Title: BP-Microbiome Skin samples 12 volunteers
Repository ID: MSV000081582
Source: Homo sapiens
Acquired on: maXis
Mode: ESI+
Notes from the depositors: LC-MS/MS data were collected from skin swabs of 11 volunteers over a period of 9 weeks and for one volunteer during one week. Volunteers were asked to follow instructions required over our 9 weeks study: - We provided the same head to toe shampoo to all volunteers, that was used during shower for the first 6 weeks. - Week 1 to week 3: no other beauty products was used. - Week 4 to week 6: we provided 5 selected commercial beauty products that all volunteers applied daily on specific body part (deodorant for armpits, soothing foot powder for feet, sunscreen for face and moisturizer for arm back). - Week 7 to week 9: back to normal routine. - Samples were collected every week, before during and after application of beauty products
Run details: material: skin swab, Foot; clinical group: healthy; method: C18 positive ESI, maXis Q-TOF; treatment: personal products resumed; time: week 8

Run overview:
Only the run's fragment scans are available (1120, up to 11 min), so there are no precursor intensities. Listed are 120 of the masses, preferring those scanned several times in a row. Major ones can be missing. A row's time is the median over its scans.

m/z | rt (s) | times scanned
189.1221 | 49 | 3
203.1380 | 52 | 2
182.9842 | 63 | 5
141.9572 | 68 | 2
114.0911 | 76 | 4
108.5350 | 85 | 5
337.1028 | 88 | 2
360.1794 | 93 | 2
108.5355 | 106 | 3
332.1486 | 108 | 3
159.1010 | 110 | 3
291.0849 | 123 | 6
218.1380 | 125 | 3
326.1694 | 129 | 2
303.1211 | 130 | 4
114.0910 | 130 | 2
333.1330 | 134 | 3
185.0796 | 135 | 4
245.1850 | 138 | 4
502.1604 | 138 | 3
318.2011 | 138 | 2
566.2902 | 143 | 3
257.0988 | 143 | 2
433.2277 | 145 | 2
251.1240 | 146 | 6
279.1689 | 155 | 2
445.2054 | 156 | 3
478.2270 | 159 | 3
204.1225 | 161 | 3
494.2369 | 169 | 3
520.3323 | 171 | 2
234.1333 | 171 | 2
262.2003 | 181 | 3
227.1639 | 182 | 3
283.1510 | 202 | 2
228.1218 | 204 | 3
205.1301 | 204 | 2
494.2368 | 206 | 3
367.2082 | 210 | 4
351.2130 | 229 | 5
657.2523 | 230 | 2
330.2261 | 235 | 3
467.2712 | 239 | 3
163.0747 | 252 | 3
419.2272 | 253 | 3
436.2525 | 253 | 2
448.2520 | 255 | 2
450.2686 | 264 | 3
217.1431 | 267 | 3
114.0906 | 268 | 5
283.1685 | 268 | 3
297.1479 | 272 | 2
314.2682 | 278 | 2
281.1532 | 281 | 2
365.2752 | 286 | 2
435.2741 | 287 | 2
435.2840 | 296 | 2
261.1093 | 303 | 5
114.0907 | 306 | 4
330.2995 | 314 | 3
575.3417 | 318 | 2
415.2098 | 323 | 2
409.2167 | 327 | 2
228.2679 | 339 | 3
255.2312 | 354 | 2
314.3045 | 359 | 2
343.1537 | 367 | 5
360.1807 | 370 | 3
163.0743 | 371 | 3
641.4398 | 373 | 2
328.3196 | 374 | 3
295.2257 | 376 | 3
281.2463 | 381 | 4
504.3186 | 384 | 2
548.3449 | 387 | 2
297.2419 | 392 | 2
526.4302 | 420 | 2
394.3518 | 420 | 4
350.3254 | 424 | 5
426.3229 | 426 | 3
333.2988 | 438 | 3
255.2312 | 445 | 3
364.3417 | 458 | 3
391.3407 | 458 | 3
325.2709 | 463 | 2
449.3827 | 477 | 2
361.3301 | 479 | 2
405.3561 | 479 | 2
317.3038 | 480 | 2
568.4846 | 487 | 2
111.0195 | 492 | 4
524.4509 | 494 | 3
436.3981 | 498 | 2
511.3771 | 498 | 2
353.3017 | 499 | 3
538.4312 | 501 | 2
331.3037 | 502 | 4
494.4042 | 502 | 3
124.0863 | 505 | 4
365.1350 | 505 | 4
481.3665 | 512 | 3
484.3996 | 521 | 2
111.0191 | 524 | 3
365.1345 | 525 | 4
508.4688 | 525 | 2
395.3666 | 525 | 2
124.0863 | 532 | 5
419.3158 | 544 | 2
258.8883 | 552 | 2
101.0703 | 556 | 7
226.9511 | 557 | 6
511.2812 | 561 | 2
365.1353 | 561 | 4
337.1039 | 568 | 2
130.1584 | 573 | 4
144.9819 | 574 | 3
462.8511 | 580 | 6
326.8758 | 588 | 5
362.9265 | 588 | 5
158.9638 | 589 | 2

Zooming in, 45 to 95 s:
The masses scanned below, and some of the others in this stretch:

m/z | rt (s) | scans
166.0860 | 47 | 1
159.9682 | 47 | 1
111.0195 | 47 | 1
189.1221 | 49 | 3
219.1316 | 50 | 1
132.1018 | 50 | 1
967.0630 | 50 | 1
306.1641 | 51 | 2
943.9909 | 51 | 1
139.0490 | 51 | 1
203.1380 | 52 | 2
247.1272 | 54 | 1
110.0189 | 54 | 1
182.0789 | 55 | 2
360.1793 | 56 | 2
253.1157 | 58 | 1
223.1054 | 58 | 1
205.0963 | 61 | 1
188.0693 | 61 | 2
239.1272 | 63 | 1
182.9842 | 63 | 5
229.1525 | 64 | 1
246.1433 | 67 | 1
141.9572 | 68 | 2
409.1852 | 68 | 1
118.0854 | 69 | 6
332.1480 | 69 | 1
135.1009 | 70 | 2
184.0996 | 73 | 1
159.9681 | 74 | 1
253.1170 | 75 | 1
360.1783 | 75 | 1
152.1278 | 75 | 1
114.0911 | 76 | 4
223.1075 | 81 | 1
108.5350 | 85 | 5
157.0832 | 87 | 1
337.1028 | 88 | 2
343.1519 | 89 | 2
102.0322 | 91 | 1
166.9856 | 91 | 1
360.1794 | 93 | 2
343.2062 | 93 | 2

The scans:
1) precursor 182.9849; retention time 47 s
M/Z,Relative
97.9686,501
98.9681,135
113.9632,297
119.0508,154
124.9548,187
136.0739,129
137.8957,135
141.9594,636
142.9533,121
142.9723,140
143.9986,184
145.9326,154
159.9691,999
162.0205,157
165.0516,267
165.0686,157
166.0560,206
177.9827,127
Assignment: Likely inorganic or metal-containing ion. This scan alone may not settle the call. (p = 0.78)

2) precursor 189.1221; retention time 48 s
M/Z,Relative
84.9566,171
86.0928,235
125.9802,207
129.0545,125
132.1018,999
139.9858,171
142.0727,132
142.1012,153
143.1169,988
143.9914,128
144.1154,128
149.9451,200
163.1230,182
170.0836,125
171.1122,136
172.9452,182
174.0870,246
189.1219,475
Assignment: C8H17N2O3+; most likely C8H16N2O3 as [M+H]+. No structure assigned. (p = 0.71). Likely class: Carboxylic acids and derivatives.
Candidates for C8H16N2O3 [M+H]+, with the chance of each: Gly-Leu, CC(C)CC(NC(=O)CN)C(=O)O (44%); Gly-Ile, CCC(C)C(NC(=O)CN)C(=O)O (4%); none of these (52%)
Peak assignments: 189.1219 C8H17N2O3+ precursor; 171.1122 C8H15N2O2+ (loss of H2O); 143.1169 C7H15N2O+ (loss of CH2O2); 132.1018 C6H14NO2+ (loss of C2H3NO); 129.0545 C6H9O3+ (loss of C2H8N2)

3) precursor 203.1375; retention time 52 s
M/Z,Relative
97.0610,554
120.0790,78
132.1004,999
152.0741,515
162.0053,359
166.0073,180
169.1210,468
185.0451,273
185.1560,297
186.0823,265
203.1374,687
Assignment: Ion formula probably C9H19N2O3+. This scan alone may not settle the call.

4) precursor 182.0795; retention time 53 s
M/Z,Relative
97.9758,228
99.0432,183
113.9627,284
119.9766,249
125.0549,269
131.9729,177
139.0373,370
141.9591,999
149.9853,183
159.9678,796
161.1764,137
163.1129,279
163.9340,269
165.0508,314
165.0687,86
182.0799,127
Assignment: The ion is C7H13NNaO3+. This ion alone may not settle the call. Much of the strong signal is not assigned to this ion.

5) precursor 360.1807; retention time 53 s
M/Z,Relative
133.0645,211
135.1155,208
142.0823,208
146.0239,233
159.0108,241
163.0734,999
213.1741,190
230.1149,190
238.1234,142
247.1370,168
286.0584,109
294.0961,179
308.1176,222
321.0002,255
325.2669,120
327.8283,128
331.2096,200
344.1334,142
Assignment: Ion formula probably C20H26NO5+. This scan alone may not settle the call. Much of the strong signal is not assigned to this ion.

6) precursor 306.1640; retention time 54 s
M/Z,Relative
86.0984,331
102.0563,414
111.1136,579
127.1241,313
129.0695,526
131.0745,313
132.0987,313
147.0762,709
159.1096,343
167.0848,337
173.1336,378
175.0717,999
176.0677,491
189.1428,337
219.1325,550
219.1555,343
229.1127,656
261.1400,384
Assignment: Ion formula probably C12H24N3O6+. This scan alone may not settle the call.

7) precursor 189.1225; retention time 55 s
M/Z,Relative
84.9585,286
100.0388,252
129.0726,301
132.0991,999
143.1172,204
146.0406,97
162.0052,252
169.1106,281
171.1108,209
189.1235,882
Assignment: C8H17N2O3+; most likely C8H16N2O3 as [M+H]+. No structure assigned. Much of the strong signal is not assigned to this ion.

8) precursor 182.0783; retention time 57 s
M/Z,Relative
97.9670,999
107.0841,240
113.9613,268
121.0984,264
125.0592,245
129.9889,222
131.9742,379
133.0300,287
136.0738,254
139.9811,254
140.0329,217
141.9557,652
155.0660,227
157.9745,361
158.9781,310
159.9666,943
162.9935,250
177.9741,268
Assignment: Likely inorganic or metal-containing ion. This scan alone may not settle the call. (p = 0.78)

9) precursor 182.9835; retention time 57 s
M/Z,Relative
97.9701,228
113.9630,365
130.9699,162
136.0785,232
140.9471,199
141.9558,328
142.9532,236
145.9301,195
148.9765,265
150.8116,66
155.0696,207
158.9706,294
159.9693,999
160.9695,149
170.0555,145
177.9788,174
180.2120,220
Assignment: Likely inorganic or metal-containing ion. This scan alone may not settle the call. (p = 0.76)

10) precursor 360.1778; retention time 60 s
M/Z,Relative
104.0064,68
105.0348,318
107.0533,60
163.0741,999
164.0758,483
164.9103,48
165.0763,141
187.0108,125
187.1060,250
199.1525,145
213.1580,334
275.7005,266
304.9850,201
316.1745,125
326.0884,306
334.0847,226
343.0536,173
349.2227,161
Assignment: Ion formula probably C20H26NO5+. This scan alone may not settle the call. Much of the strong signal is not assigned to this ion.

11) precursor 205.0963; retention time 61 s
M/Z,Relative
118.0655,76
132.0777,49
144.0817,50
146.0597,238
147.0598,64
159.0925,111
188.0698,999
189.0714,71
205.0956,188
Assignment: [M+H]+ of C11H12N2O2, probably Tryptophan, NC(Cc1c[nH]c2ccccc12)C(=O)O. (p = 0.82). Likely class: Indoles and derivatives.
Candidates for C11H12N2O2 [M+H]+, with the chance of each: Tryptophan, NC(Cc1c[nH]c2ccccc12)C(=O)O (82%); none of these (18%)
Peak assignments: 205.0956 C11H13N2O2+ precursor; 188.0698 C11H10NO2+ (loss of NH3); 159.0925 C10H11N2+ tryptophan immonium; 146.0597 C9H8NO+ (loss of C2H5NO); 144.0817 C10H10N+ (loss of CH3NO2); 118.0655 C8H8N+ (piece *c1c[nH]c2ccccc12)

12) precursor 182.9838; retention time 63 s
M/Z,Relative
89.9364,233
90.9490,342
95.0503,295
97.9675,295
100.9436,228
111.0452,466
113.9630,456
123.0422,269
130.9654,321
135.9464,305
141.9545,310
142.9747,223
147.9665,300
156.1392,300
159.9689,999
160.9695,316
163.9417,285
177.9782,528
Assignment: Likely inorganic or metal-containing ion. This scan alone may not settle the call. (p = 0.78)

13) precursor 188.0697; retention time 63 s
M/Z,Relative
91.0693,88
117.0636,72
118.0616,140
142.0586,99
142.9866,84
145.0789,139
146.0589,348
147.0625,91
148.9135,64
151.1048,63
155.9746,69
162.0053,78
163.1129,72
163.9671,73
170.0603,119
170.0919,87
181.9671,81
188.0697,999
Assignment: Appears at about the same time as scan 11, and the two masses fit one molecule, C11H12N2O2, as [M+H]+ there and [M+H-NH3]+ here. That would make the ion C11H10NO2+.

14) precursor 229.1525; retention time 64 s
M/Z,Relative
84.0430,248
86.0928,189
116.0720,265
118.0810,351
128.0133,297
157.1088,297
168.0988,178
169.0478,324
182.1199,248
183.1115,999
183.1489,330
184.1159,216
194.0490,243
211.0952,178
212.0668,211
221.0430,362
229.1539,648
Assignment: Ion formula probably C11H21N2O3+. The call may need more than this one scan.

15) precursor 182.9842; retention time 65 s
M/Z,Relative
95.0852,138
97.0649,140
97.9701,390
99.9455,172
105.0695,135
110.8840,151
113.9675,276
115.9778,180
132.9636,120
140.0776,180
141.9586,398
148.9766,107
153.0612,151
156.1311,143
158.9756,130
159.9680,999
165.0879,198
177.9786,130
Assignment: Likely inorganic or metal-containing ion. This scan alone may not settle the call. (p = 0.78)

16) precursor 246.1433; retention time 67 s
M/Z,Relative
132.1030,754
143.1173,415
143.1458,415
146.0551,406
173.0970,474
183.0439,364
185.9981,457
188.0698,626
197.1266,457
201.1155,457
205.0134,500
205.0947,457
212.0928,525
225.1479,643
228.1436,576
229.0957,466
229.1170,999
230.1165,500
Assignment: Precursor loses NH3 to 229.1170. By mass alone: 132.1030 C6H14NO2+. No formula scored well. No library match.

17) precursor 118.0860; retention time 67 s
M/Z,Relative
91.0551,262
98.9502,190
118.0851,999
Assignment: Ion formula probably C5H12NO2+.

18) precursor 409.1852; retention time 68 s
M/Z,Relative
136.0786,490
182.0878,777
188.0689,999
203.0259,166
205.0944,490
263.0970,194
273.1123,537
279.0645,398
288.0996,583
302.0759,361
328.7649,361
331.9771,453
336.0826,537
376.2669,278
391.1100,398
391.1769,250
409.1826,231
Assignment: Ranked ion formulas (unconfirmed): C20H27F2N4OS+ 0.08. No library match.

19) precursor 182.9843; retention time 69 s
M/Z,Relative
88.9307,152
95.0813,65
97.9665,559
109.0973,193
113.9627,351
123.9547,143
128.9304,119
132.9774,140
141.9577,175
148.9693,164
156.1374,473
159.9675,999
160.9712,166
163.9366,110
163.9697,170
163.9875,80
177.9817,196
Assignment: Likely inorganic or metal-containing ion. (p = 0.80)

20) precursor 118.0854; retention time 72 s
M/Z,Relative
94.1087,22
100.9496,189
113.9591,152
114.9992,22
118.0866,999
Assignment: Ion formula probably C5H12NO2+. This scan alone may not settle the call.

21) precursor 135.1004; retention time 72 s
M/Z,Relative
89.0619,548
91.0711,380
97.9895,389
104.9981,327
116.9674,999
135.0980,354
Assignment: Ion formula probably C6H15O3+. This scan alone may not settle the call. Much of the strong signal is not assigned to this ion.

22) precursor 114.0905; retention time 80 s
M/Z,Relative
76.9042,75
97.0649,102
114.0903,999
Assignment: The ion is C6H12NO+. This scan alone may not settle the call. (p = 0.98).
Peak assignments: 114.0903 C6H12NO+ precursor; 97.0649 C6H9O+ (loss of NH3)

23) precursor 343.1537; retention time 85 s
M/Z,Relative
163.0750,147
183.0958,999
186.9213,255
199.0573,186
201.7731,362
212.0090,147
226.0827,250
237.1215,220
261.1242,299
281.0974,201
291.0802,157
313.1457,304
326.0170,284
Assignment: Ion formula probably C20H23O5+. This scan alone may not settle the call. Much of the strong signal is not assigned to this ion.

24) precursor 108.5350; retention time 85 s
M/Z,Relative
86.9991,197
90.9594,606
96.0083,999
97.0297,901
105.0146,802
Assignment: Likely inorganic or metal-containing ion. This scan alone may not settle the call. (p = 0.65)

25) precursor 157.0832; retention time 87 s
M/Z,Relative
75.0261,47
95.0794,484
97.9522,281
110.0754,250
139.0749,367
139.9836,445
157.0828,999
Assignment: The ion is C6H14NaO3+. This ion alone may not settle the call. Much of the strong signal is not assigned to this ion.

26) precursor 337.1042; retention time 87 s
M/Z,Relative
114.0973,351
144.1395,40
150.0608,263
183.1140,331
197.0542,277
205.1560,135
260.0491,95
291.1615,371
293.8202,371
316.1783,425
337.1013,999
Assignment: Ion formula probably C18H18NaO5+. This ion alone may not settle the call. Much of the strong signal is not assigned to this ion.

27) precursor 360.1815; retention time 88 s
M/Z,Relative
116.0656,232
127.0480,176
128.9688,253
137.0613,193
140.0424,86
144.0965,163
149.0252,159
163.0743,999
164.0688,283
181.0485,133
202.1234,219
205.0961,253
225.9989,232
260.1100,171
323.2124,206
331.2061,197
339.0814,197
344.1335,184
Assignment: Ion formula probably C20H26NO5+. This scan alone may not settle the call.

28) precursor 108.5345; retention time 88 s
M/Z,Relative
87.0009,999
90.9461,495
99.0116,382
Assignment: Likely inorganic or metal-containing ion. This scan alone may not settle the call. (p = 0.78)

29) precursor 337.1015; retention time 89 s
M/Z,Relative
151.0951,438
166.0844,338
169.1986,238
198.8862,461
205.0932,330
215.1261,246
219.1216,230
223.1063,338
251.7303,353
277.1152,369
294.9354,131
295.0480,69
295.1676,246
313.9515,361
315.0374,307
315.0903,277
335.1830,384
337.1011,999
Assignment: Ion formula probably C18H18NaO5+. This ion alone may not settle the call. Much of the strong signal is not assigned to this ion.

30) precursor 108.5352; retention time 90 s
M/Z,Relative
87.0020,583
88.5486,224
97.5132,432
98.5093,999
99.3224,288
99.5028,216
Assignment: Likely inorganic or metal-containing ion. This scan alone may not settle the call. (p = 0.75)

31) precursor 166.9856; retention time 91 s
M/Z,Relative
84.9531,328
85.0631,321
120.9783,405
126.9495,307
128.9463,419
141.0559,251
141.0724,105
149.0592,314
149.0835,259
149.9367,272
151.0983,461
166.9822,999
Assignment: Likely inorganic or metal-containing ion. This scan alone may not settle the call. (p = 0.55)

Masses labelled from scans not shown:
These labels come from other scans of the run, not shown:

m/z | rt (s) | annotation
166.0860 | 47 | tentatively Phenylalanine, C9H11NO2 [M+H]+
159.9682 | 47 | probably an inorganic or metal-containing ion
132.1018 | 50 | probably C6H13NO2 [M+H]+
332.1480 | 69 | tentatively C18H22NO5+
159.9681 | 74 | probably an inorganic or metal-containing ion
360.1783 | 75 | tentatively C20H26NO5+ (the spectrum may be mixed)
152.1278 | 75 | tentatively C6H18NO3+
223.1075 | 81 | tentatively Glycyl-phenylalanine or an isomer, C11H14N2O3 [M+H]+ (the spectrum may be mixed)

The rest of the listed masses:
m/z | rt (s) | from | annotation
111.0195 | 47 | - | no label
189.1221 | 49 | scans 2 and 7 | probably C8H16N2O3 [M+H]+
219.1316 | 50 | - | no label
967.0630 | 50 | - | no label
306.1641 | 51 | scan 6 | tentatively C12H24N3O6+
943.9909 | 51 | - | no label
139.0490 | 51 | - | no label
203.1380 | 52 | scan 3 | tentatively C9H19N2O3+
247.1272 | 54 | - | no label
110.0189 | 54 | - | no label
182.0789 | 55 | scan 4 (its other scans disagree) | probably C7H13NNaO3+ (the spectrum may be mixed)
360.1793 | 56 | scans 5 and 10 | tentatively C20H26NO5+ (the spectrum may be mixed)
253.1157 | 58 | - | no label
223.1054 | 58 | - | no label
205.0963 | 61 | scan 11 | likely Tryptophan, C11H12N2O2 [M+H]+
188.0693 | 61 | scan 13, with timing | probably [M+H-NH3]+ of the molecule that gives 205.0963 (likely Tryptophan)
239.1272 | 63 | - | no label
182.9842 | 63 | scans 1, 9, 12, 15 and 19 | probably an inorganic or metal-containing ion
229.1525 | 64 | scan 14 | tentatively C11H21N2O3+
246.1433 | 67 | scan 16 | no label
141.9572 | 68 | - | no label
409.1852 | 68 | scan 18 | no label
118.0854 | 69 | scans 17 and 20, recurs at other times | tentatively C5H12NO2+ (perhaps background, or a peak's tail)
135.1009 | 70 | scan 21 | tentatively C6H15O3+ (the spectrum may be mixed)
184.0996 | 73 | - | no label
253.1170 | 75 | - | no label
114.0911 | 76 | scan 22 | probably C6H12NO+
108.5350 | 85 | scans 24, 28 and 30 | probably an inorganic or metal-containing ion
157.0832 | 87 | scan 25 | probably C6H14NaO3+ (the spectrum may be mixed)
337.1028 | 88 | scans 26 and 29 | tentatively C18H18NaO5+ (the spectrum may be mixed)
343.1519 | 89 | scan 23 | tentatively C20H23O5+ (the spectrum may be mixed)
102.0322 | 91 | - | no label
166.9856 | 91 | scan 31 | probably an inorganic or metal-containing ion
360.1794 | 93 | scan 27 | tentatively C20H26NO5+
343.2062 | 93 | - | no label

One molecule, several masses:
- At 61 s, 2 masses probably come from one molecule, likely Tryptophan (C11H12N2O2): 205.0963 [M+H]+ and 188.0693 [M+H-NH3]+.